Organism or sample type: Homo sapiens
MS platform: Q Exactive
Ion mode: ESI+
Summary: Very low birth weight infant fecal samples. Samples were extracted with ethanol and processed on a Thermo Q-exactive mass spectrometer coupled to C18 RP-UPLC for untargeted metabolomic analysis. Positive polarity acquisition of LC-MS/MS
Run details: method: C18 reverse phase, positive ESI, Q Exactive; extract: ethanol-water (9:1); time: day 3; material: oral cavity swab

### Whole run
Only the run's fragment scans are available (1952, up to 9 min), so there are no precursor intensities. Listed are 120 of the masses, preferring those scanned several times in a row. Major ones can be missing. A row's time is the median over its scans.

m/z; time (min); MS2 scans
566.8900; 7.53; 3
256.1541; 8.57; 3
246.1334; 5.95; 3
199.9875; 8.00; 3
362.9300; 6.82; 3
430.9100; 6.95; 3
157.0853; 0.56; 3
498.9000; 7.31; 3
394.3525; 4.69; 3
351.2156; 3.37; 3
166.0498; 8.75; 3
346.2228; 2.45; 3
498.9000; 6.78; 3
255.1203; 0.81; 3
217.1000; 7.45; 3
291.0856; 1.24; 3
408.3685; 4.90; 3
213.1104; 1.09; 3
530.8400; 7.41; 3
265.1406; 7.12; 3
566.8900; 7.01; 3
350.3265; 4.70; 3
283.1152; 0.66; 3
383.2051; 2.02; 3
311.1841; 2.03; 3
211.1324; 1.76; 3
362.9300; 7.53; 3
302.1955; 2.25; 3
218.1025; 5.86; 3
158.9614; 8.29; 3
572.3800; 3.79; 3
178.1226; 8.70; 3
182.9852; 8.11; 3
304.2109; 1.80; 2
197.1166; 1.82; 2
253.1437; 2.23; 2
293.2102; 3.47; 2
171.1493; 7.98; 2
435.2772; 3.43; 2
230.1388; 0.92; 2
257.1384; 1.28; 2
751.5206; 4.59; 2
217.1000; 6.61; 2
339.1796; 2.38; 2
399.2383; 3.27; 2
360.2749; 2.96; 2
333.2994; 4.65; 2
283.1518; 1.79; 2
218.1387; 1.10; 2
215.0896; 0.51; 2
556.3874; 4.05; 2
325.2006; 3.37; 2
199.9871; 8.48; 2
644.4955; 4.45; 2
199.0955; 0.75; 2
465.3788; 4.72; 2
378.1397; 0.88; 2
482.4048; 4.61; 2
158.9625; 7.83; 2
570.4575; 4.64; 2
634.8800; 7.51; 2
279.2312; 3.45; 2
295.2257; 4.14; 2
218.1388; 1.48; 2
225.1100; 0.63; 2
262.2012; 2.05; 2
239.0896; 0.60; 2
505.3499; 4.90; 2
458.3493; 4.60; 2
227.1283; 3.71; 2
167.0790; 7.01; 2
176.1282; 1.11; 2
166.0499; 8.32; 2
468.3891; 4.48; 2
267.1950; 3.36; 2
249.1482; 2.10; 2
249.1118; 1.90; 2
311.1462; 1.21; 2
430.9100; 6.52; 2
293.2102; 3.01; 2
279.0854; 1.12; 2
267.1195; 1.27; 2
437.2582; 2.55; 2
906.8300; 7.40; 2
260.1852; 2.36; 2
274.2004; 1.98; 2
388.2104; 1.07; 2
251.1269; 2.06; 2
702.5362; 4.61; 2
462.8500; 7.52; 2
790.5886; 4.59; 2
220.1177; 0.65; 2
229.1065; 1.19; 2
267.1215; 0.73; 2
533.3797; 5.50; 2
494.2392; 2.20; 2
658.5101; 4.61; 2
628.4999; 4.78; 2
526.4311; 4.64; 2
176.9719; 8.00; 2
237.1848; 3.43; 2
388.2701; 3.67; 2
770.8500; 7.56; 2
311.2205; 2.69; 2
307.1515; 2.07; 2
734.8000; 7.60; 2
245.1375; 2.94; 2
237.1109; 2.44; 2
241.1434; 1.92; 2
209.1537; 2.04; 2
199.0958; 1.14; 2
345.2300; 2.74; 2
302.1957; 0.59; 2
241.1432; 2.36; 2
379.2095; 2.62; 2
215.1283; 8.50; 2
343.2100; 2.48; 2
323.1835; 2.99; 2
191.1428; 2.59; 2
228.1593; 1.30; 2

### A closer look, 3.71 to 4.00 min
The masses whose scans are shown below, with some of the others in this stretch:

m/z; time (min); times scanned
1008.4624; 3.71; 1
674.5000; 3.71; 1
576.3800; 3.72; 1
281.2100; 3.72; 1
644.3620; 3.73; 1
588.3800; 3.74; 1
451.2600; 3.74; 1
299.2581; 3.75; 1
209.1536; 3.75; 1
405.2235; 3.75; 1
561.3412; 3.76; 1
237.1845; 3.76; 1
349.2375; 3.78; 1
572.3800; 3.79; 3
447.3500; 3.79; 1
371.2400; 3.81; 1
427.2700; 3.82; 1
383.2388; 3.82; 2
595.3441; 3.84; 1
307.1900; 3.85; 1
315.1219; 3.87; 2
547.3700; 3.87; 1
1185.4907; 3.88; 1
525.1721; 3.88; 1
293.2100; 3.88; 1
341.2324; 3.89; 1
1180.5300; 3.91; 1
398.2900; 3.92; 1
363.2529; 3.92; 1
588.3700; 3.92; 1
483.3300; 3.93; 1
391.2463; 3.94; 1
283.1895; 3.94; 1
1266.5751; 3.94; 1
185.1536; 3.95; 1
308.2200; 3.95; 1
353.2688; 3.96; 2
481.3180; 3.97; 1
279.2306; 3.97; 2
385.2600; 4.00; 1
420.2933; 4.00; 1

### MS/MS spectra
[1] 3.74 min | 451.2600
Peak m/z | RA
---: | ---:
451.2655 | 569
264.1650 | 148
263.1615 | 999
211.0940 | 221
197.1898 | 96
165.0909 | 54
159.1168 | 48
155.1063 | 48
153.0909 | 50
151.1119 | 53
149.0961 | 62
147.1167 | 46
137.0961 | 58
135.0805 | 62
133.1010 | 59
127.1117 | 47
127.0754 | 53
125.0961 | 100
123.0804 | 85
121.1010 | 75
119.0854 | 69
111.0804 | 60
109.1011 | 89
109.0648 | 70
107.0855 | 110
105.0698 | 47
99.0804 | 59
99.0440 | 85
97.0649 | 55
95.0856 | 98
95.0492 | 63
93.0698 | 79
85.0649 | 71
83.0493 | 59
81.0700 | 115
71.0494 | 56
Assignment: Low-mass fragments fit 119.0854 C9H11+, 109.1011 C8H13+, 107.0855 C8H11+, 95.0856 C7H11+, 93.0698 C7H9+, 81.0700 C6H9+.

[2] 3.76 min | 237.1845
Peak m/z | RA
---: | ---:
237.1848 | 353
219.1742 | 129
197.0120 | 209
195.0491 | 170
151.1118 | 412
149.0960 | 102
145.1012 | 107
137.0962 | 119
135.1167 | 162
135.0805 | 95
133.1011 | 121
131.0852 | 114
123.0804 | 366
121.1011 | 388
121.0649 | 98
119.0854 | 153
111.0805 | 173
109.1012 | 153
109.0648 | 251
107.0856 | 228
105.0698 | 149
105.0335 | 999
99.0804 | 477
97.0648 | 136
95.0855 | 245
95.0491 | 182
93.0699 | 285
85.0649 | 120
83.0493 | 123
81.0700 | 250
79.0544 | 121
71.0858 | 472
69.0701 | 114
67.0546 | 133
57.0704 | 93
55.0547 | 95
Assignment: Ion C15H25O2+, likely [M+H]+ of C15H24O2; structure open. (p = 0.89).
Annotated peaks:
- 55.0547 = C4H7+
- 57.0704 = C4H9+
- 67.0546 = C5H7+
- 69.0701 = C5H9+
- 71.0858 = C5H11+
- 79.0544 = C6H7+
- 81.0700 = C6H9+
- 83.0493 = C5H7O+
- 85.0649 = C5H9O+
- 93.0699 = C7H9+
- 95.0491 = C6H7O+
- 95.0855 = C7H11+
- 97.0648 = C6H9O+
- 99.0804 = C6H11O+
- 105.0335 = C7H5O+
- 105.0698 = C8H9+
- 107.0856 = C8H11+
- 109.0648 = C7H9O+
- 109.1012 = C8H13+
- 111.0805 = C7H11O+
- 119.0854 = C9H11+
- 121.0649 = C8H9O+
- 135.1167 = C10H15+
- 137.0962 = C9H13O+
- 151.1118 = C10H15O+
- 219.1742 = C15H23O+
- 237.1848 = precursor

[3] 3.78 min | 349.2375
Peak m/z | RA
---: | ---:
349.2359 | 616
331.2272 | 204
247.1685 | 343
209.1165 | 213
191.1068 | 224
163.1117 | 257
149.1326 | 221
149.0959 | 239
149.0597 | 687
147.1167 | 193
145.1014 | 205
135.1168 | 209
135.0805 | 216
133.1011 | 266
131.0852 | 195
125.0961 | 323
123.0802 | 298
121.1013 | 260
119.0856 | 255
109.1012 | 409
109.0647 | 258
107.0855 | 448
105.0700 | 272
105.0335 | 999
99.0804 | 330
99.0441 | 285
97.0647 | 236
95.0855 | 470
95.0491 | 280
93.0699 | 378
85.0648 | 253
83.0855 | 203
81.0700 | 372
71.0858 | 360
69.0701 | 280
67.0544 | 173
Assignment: Tentative composition C21H33O4+. (p = 0.81).
Annotated peaks:
- 67.0544 = C5H7+
- 69.0701 = C5H9+
- 71.0858 = C5H11+
- 81.0700 = C6H9+
- 83.0855 = C6H11+
- 85.0648 = C5H9O+
- 93.0699 = C7H9+
- 95.0491 = C6H7O+
- 95.0855 = C7H11+
- 97.0647 = C6H9O+
- 99.0441 = C5H7O2+
- 99.0804 = C6H11O+
- 105.0335 = C7H5O+
- 105.0700 = C8H9+
- 107.0855 = C8H11+
- 109.0647 = C7H9O+
- 109.1012 = C8H13+
- 119.0856 = C9H11+
- 131.0852 = C10H11+
- 135.1168 = C10H15+
- 145.1014 = C11H13+
- 147.1167 = C11H15+
- 149.0597 = C9H9O2+
- 149.1326 = C11H17+
- 163.1117 = C11H15O+
- 191.1068 = C12H15O2+
- 209.1165 = C12H17O3+
- 247.1685 = C16H23O2+
- 331.2272 = C21H31O3+
- 349.2359 = precursor

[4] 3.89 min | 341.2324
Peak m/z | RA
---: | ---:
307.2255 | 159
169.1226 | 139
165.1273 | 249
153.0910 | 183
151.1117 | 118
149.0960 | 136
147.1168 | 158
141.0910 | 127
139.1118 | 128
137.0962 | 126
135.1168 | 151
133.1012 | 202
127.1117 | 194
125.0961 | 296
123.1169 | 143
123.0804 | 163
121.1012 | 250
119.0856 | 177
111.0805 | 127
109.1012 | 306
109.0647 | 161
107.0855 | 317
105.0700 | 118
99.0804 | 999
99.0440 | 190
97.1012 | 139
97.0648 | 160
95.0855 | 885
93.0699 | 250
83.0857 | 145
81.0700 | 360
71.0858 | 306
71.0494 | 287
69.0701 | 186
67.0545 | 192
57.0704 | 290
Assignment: Composition C19H33O5+; not identified further. (p = 0.98).
Annotated peaks:
- 57.0704 = C4H9+
- 67.0545 = C5H7+
- 69.0701 = C5H9+
- 71.0494 = C4H7O+
- 71.0858 = C5H11+
- 81.0700 = C6H9+
- 83.0857 = C6H11+
- 93.0699 = C7H9+
- 95.0855 = C7H11+
- 97.0648 = C6H9O+
- 97.1012 = C7H13+
- 99.0440 = C5H7O2+
- 99.0804 = C6H11O+
- 105.0700 = C8H9+
- 107.0855 = C8H11+
- 109.0647 = C7H9O+
- 109.1012 = C8H13+
- 111.0805 = C7H11O+
- 119.0856 = C9H11+
- 123.1169 = C9H15+
- 127.1117 = C8H15O+
- 135.1168 = C10H15+
- 137.0962 = C9H13O+
- 139.1118 = C9H15O+
- 141.0910 = C8H13O2+
- 147.1168 = C11H15+
- 151.1117 = C10H15O+
- 153.0910 = C9H13O2+
- 165.1273 = C11H17O+
- 169.1226 = C10H17O2+

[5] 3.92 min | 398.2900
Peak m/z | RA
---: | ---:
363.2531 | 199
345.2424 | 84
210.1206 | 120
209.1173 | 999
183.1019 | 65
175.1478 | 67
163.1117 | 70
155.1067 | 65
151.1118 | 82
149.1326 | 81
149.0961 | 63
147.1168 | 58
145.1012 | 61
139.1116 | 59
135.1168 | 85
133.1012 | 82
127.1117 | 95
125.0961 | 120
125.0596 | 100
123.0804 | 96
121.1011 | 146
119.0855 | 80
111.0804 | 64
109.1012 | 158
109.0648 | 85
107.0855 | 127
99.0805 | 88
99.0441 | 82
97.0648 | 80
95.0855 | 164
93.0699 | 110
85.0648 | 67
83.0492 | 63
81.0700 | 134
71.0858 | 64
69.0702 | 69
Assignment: Neutral losses: H2O + NH3 to 363.2531. Tentative formulas, best first: C22H40NO5+ 0.58. Under C22H40NO5+: assigned product ions: 363.2531 C22H35O4+, 345.2424 C22H33O3+, 209.1173 C12H17O3+, 183.1019 C10H15O3+, 175.1478 C13H19+, 163.1117 C11H15O+, 155.1067 C9H15O2+, 151.1118 C10H15O+, 149.1326 C11H17+, 147.1168 C11H15+, 145.1012 C11H13+, 139.1116 C9H15O+, 135.1168 C10H15+, 127.1117 C8H15O+, 125.0596 C7H9O2+, 119.0855 C9H11+, 111.0804 C7H11O+, 109.1012 C8H13+, 109.0648 C7H9O+, 107.0855 C8H11+, 99.0805 C6H11O+, 99.0441 C5H7O2+, 97.0648 C6H9O+, 95.0855 C7H11+, 93.0699 C7H9+, 85.0648 C5H9O+, 83.0492 C5H7O+, 81.0700 C6H9+, 71.0858 C5H11+, 69.0702 C5H9+.

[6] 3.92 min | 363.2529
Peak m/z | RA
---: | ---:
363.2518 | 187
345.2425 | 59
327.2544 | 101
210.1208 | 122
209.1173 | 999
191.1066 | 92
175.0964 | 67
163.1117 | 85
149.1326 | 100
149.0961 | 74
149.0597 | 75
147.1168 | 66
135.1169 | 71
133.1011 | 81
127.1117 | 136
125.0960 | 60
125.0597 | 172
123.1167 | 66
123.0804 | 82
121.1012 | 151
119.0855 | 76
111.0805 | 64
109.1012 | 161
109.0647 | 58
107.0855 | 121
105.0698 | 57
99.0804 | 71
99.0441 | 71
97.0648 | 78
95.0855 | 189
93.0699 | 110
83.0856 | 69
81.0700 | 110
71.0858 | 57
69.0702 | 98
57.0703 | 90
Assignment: Ion C22H35O4+, likely [M+H]+ of C22H34O4; structure open. (p = 0.80).
Annotated peaks:
- 57.0703 = C4H9+
- 69.0702 = C5H9+
- 71.0858 = C5H11+
- 81.0700 = C6H9+
- 83.0856 = C6H11+
- 93.0699 = C7H9+
- 95.0855 = C7H11+
- 97.0648 = C6H9O+
- 99.0441 = C5H7O2+
- 99.0804 = C6H11O+
- 105.0698 = C8H9+
- 107.0855 = C8H11+
- 109.0647 = C7H9O+
- 109.1012 = C8H13+
- 111.0805 = C7H11O+
- 119.0855 = C9H11+
- 123.1167 = C9H15+
- 125.0597 = C7H9O2+
- 127.1117 = C8H15O+
- 135.1169 = C10H15+
- 147.1168 = C11H15+
- 149.0597 = C9H9O2+
- 149.1326 = C11H17+
- 163.1117 = C11H15O+
- 175.0964 = C8H15O4+
- 191.1066 = C12H15O2+
- 209.1173 = C12H17O3+
- 345.2425 = C22H33O3+
- 363.2518 = precursor

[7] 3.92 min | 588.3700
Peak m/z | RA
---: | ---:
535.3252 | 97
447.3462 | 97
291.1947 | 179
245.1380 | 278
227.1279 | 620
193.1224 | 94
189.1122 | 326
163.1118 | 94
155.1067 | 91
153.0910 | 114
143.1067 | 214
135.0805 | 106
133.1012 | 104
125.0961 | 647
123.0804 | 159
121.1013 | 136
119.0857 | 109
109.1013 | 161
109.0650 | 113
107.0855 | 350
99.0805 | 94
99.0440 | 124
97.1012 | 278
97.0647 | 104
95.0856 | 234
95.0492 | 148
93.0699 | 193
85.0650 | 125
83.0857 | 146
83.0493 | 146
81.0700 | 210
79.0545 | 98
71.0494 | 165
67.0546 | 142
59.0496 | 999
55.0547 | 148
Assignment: Ion C30H54NO10+, likely [M+NH4]+ of C30H50O10; structure open. This scan alone may not settle the call. (p = 0.81).
Annotated peaks:
- 55.0547 = C4H7+
- 59.0496 = C3H7O+
- 67.0546 = C5H7+
- 71.0494 = C4H7O+
- 79.0545 = C6H7+
- 81.0700 = C6H9+
- 83.0493 = C5H7O+
- 83.0857 = C6H11+
- 85.0650 = C5H9O+
- 93.0699 = C7H9+
- 95.0492 = C6H7O+
- 95.0856 = C7H11+
- 97.0647 = C6H9O+
- 97.1012 = C7H13+
- 99.0440 = C5H7O2+
- 99.0805 = C6H11O+
- 107.0855 = C8H11+
- 109.0650 = C7H9O+
- 109.1013 = C8H13+
- 119.0857 = C9H11+
- 143.1067 = C8H15O2+
- 153.0910 = C9H13O2+
- 155.1067 = C9H15O2+
- 163.1118 = C11H15O+
- 189.1122 = C9H17O4+
- 193.1224 = C12H17O2+
- 227.1279 = C12H19O4+
- 245.1380 = C12H21O5+
- 291.1947 = C18H27O3+
- 447.3462 = C28H47O4+
- 535.3252 = C30H47O8+

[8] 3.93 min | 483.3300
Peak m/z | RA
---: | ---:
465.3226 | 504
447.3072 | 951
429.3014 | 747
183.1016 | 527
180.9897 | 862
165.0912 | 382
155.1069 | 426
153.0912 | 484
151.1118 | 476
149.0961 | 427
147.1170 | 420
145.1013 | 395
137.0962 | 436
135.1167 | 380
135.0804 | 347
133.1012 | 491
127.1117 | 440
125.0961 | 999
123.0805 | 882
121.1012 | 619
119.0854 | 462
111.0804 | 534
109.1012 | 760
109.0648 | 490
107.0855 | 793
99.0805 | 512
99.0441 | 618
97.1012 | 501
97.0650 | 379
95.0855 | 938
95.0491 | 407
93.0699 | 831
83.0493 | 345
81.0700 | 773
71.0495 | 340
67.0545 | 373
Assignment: Composition C27H47O7+; not identified further. This scan alone may not settle the call. (p = 0.95).
Annotated peaks:
- 67.0545 = C5H7+
- 71.0495 = C4H7O+
- 81.0700 = C6H9+
- 83.0493 = C5H7O+
- 93.0699 = C7H9+
- 95.0491 = C6H7O+
- 95.0855 = C7H11+
- 97.0650 = C6H9O+
- 97.1012 = C7H13+
- 99.0441 = C5H7O2+
- 99.0805 = C6H11O+
- 107.0855 = C8H11+
- 109.0648 = C7H9O+
- 109.1012 = C8H13+
- 111.0804 = C7H11O+
- 119.0854 = C9H11+
- 127.1117 = C8H15O+
- 135.1167 = C10H15+
- 137.0962 = C9H13O+
- 145.1013 = C11H13+
- 147.1170 = C11H15+
- 151.1118 = C10H15O+
- 153.0912 = C9H13O2+
- 155.1069 = C9H15O2+
- 165.0912 = C10H13O2+
- 183.1016 = C10H15O3+
- 429.3014 = C27H41O4+
- 447.3072 = C27H43O5+
- 465.3226 = C27H45O6+

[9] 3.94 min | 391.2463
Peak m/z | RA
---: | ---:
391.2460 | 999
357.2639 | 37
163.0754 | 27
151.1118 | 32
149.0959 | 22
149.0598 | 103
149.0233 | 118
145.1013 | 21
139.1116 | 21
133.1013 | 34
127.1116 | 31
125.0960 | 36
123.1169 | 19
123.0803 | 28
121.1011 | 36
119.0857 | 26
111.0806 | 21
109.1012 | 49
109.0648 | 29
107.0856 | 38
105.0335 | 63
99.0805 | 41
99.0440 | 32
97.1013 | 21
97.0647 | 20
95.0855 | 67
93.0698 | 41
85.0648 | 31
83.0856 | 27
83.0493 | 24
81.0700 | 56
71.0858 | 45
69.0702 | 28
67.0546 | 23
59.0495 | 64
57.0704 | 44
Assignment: Ion C21H36NaO5+, likely [M+Na]+ of C21H36O5; structure open. This scan alone may not settle the call. (p = 0.88).
Annotated peaks:
- 57.0704 = C4H9+
- 59.0495 = C3H7O+
- 67.0546 = C5H7+
- 69.0702 = C5H9+
- 71.0858 = C5H11+
- 81.0700 = C6H9+
- 83.0493 = C5H7O+
- 83.0856 = C6H11+
- 85.0648 = C5H9O+
- 93.0698 = C7H9+
- 95.0855 = C7H11+
- 97.0647 = C6H9O+
- 97.1013 = C7H13+
- 99.0440 = C5H7O2+
- 99.0805 = C6H11O+
- 105.0335 = C7H5O+
- 107.0856 = C8H11+
- 109.0648 = C7H9O+
- 109.1012 = C8H13+
- 111.0806 = C7H11O+
- 119.0857 = C9H11+
- 123.1169 = C9H15+
- 127.1116 = C8H15O+
- 139.1116 = C9H15O+
- 145.1013 = C11H13+
- 149.0233 = C8H5O3+
- 149.0598 = C9H9O2+
- 151.1118 = C10H15O+
- 163.0754 = C10H11O2+
- 391.2460 = precursor

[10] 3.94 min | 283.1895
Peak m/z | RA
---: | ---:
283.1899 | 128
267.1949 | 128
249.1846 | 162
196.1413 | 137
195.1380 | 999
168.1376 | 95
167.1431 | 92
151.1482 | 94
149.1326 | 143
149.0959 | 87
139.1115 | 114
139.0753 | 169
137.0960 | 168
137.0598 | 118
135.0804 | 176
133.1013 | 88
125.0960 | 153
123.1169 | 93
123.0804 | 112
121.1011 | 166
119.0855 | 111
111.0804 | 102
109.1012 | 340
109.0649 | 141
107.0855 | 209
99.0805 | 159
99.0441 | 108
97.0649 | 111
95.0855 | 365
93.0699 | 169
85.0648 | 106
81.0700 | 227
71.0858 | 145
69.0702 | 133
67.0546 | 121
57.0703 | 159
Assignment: Ion C16H27O4+, likely [M+H]+ of C16H26O4; structure open. (p = 0.87).
Annotated peaks:
- 57.0703 = C4H9+
- 67.0546 = C5H7+
- 69.0702 = C5H9+
- 71.0858 = C5H11+
- 81.0700 = C6H9+
- 85.0648 = C5H9O+
- 93.0699 = C7H9+
- 95.0855 = C7H11+
- 97.0649 = C6H9O+
- 99.0441 = C5H7O2+
- 99.0805 = C6H11O+
- 107.0855 = C8H11+
- 109.0649 = C7H9O+
- 109.1012 = C8H13+
- 111.0804 = C7H11O+
- 119.0855 = C9H11+
- 123.1169 = C9H15+
- 137.0598 = C8H9O2+
- 137.0960 = C9H13O+
- 139.0753 = C8H11O2+
- 139.1115 = C9H15O+
- 149.1326 = C11H17+
- 151.1482 = C11H19+
- 167.1431 = C11H19O+
- 195.1380 = C12H19O2+
- 283.1899 = precursor

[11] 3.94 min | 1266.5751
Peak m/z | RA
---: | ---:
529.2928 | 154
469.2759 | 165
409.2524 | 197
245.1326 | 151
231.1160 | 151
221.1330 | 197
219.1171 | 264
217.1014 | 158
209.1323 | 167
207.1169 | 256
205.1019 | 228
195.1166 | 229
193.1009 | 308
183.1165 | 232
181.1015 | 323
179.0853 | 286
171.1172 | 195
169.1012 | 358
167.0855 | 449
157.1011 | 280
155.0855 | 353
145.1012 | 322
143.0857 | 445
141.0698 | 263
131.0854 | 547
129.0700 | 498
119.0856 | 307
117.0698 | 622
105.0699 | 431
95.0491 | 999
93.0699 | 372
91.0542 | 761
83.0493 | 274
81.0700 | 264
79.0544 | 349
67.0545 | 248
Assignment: Low-mass fragments fit 171.1172 C13H15+, 169.1012 C13H13+, 157.1011 C12H13+, 155.0855 C12H11+, 145.1012 C11H13+, 143.0857 C11H11+, 141.0698 C11H9+, 131.0854 C10H11+, 129.0700 C10H9+, 119.0856 C9H11+, 117.0698 C9H9+, 105.0699 C8H9+, 93.0699 C7H9+, 91.0542 C7H7+, 81.0700 C6H9+, 79.0544 C6H7+, 67.0545 C5H7+. Possible markers: 91.0542 (benzyl or tropylium).

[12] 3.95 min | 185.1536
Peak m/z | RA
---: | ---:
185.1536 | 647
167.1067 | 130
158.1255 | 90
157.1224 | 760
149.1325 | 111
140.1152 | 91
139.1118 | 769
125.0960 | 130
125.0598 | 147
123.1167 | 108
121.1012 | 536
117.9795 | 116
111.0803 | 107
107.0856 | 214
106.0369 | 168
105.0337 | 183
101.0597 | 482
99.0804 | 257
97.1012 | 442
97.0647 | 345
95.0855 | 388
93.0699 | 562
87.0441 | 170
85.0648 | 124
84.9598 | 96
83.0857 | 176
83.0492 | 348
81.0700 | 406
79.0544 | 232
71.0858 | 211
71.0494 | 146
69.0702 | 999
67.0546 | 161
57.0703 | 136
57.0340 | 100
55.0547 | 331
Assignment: Composition C11H21O2+; not identified further. (p = 0.99).
Annotated peaks:
- 55.0547 = C4H7+
- 57.0340 = C3H5O+
- 57.0703 = C4H9+
- 67.0546 = C5H7+
- 69.0702 = C5H9+
- 71.0494 = C4H7O+
- 71.0858 = C5H11+
- 79.0544 = C6H7+
- 81.0700 = C6H9+
- 83.0492 = C5H7O+
- 83.0857 = C6H11+
- 85.0648 = C5H9O+
- 87.0441 = C4H7O2+
- 93.0699 = C7H9+
- 95.0855 = C7H11+
- 97.0647 = C6H9O+
- 97.1012 = C7H13+
- 99.0804 = C6H11O+
- 101.0597 = C5H9O2+
- 107.0856 = C8H11+
- 111.0803 = C7H11O+
- 123.1167 = C9H15+
- 139.1118 = C9H15O+
- 149.1325 = C11H17+
- 157.1224 = C9H17O2+
- 185.1536 = precursor

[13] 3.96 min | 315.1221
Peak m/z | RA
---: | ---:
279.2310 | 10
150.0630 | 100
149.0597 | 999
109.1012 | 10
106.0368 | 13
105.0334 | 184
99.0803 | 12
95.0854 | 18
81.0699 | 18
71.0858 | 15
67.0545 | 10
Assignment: Likely Diethylene glycol dibenzoate, O=C(OCCOCCOC(=O)c1ccccc1)c1ccccc1 (C18H18O5, [M+H]+). (p = 0.84).
Ranked candidates for C18H18O5 [M+H]+:
- Diethylene glycol dibenzoate, O=C(OCCOCCOC(=O)c1ccccc1)c1ccccc1 (0.84)
- not listed (0.16)
Annotated peaks:
- 105.0334 = C7H5O+ benzoyl
- 149.0597 = C9H9O2+ (*CCOC(=O)c1ccccc1)

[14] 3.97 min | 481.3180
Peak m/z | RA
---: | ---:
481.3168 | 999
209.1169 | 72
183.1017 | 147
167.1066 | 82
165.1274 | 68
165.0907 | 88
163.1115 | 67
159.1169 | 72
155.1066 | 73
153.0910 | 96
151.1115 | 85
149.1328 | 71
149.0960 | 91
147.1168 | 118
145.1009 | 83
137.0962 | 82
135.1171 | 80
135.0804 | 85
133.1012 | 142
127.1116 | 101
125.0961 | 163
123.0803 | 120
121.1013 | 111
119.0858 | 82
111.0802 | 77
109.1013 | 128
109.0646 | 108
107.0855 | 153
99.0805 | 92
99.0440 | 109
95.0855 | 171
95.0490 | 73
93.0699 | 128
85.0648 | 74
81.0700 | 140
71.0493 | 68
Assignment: Composition C27H45O7+; not identified further. This scan alone may not settle the call. (p = 0.95).
Annotated peaks:
- 71.0493 = C4H7O+
- 81.0700 = C6H9+
- 85.0648 = C5H9O+
- 93.0699 = C7H9+
- 95.0490 = C6H7O+
- 95.0855 = C7H11+
- 99.0440 = C5H7O2+
- 99.0805 = C6H11O+
- 107.0855 = C8H11+
- 109.0646 = C7H9O+
- 109.1013 = C8H13+
- 111.0802 = C7H11O+
- 119.0858 = C9H11+
- 127.1116 = C8H15O+
- 135.1171 = C10H15+
- 137.0962 = C9H13O+
- 145.1009 = C11H13+
- 147.1168 = C11H15+
- 149.1328 = C11H17+
- 151.1115 = C10H15O+
- 153.0910 = C9H13O2+
- 155.1066 = C9H15O2+
- 159.1169 = C12H15+
- 163.1115 = C11H15O+
- 165.0907 = C10H13O2+
- 165.1274 = C11H17O+
- 167.1066 = C10H15O2+
- 183.1017 = C10H15O3+
- 209.1169 = C12H17O3+
- 481.3168 = precursor

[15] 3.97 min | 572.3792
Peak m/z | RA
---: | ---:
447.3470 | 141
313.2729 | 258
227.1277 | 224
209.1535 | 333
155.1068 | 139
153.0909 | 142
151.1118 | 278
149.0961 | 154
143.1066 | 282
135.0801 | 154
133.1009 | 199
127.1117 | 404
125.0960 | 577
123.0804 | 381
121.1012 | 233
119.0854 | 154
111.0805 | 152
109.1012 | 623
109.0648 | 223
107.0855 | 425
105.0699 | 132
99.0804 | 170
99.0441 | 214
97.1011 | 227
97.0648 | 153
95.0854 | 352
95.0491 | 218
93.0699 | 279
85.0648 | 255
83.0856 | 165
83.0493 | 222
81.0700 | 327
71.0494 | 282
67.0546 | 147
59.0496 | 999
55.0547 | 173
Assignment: Tentative composition C30H54NO9+. Another ion of the same compound would help confirm this. (p = 0.63).
Annotated peaks:
- 55.0547 = C4H7+
- 59.0496 = C3H7O+
- 67.0546 = C5H7+
- 71.0494 = C4H7O+
- 81.0700 = C6H9+
- 83.0493 = C5H7O+
- 83.0856 = C6H11+
- 85.0648 = C5H9O+
- 93.0699 = C7H9+
- 95.0491 = C6H7O+
- 95.0854 = C7H11+
- 97.0648 = C6H9O+
- 97.1011 = C7H13+
- 99.0441 = C5H7O2+
- 99.0804 = C6H11O+
- 105.0699 = C8H9+
- 107.0855 = C8H11+
- 109.0648 = C7H9O+
- 109.1012 = C8H13+
- 111.0805 = C7H11O+
- 119.0854 = C9H11+
- 127.1117 = C8H15O+
- 143.1066 = C8H15O2+
- 151.1118 = C10H15O+
- 153.0909 = C9H13O2+
- 155.1068 = C9H15O2+
- 209.1535 = C13H21O2+
- 227.1277 = C12H19O4+
- 313.2729 = C19H37O3+
- 447.3470 = C28H47O4+

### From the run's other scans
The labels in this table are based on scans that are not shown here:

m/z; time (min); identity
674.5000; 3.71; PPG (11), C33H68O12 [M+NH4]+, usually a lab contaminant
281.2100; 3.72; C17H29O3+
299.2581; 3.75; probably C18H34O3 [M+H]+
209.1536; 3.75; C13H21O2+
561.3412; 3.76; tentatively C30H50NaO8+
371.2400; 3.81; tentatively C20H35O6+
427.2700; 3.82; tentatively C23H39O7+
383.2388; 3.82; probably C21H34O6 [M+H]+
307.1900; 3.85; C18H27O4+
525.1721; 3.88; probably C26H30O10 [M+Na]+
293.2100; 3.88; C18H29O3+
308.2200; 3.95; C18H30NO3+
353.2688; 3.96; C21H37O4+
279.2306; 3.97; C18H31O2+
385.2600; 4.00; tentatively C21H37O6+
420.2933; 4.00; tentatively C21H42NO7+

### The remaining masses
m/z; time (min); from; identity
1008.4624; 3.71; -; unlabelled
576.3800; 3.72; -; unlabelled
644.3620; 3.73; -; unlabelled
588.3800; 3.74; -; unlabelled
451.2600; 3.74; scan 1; unlabelled
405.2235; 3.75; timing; probably [M+Na]+ of the molecule that gives 383.2388 (C21H34O6)
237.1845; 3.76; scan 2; probably C15H24O2 [M+H]+
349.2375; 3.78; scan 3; tentatively C21H33O4+
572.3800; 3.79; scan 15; tentatively C30H54NO9+
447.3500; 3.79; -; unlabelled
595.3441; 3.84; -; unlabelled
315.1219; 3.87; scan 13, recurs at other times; likely Diethylene glycol dibenzoate, C18H18O5 [M+H]+, usually a lab contaminant (perhaps background, or a peak's tail)
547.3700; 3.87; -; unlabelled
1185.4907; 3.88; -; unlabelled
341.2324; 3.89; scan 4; C19H33O5+
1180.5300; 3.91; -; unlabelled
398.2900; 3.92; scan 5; unlabelled
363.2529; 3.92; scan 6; probably C22H34O4 [M+H]+
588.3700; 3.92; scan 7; probably C30H50O10 [M+NH4]+
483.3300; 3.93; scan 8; probably C27H47O7+
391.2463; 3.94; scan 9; probably C21H36O5 [M+Na]+
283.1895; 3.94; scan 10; probably C16H26O4 [M+H]+
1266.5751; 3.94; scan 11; unlabelled
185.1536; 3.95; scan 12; C11H21O2+
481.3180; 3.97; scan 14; probably C27H45O7+

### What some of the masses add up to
- At 3.82 min, 2 masses probably come from one molecule, C21H34O6: 383.2388 [M+H]+ and 405.2235 [M+Na]+.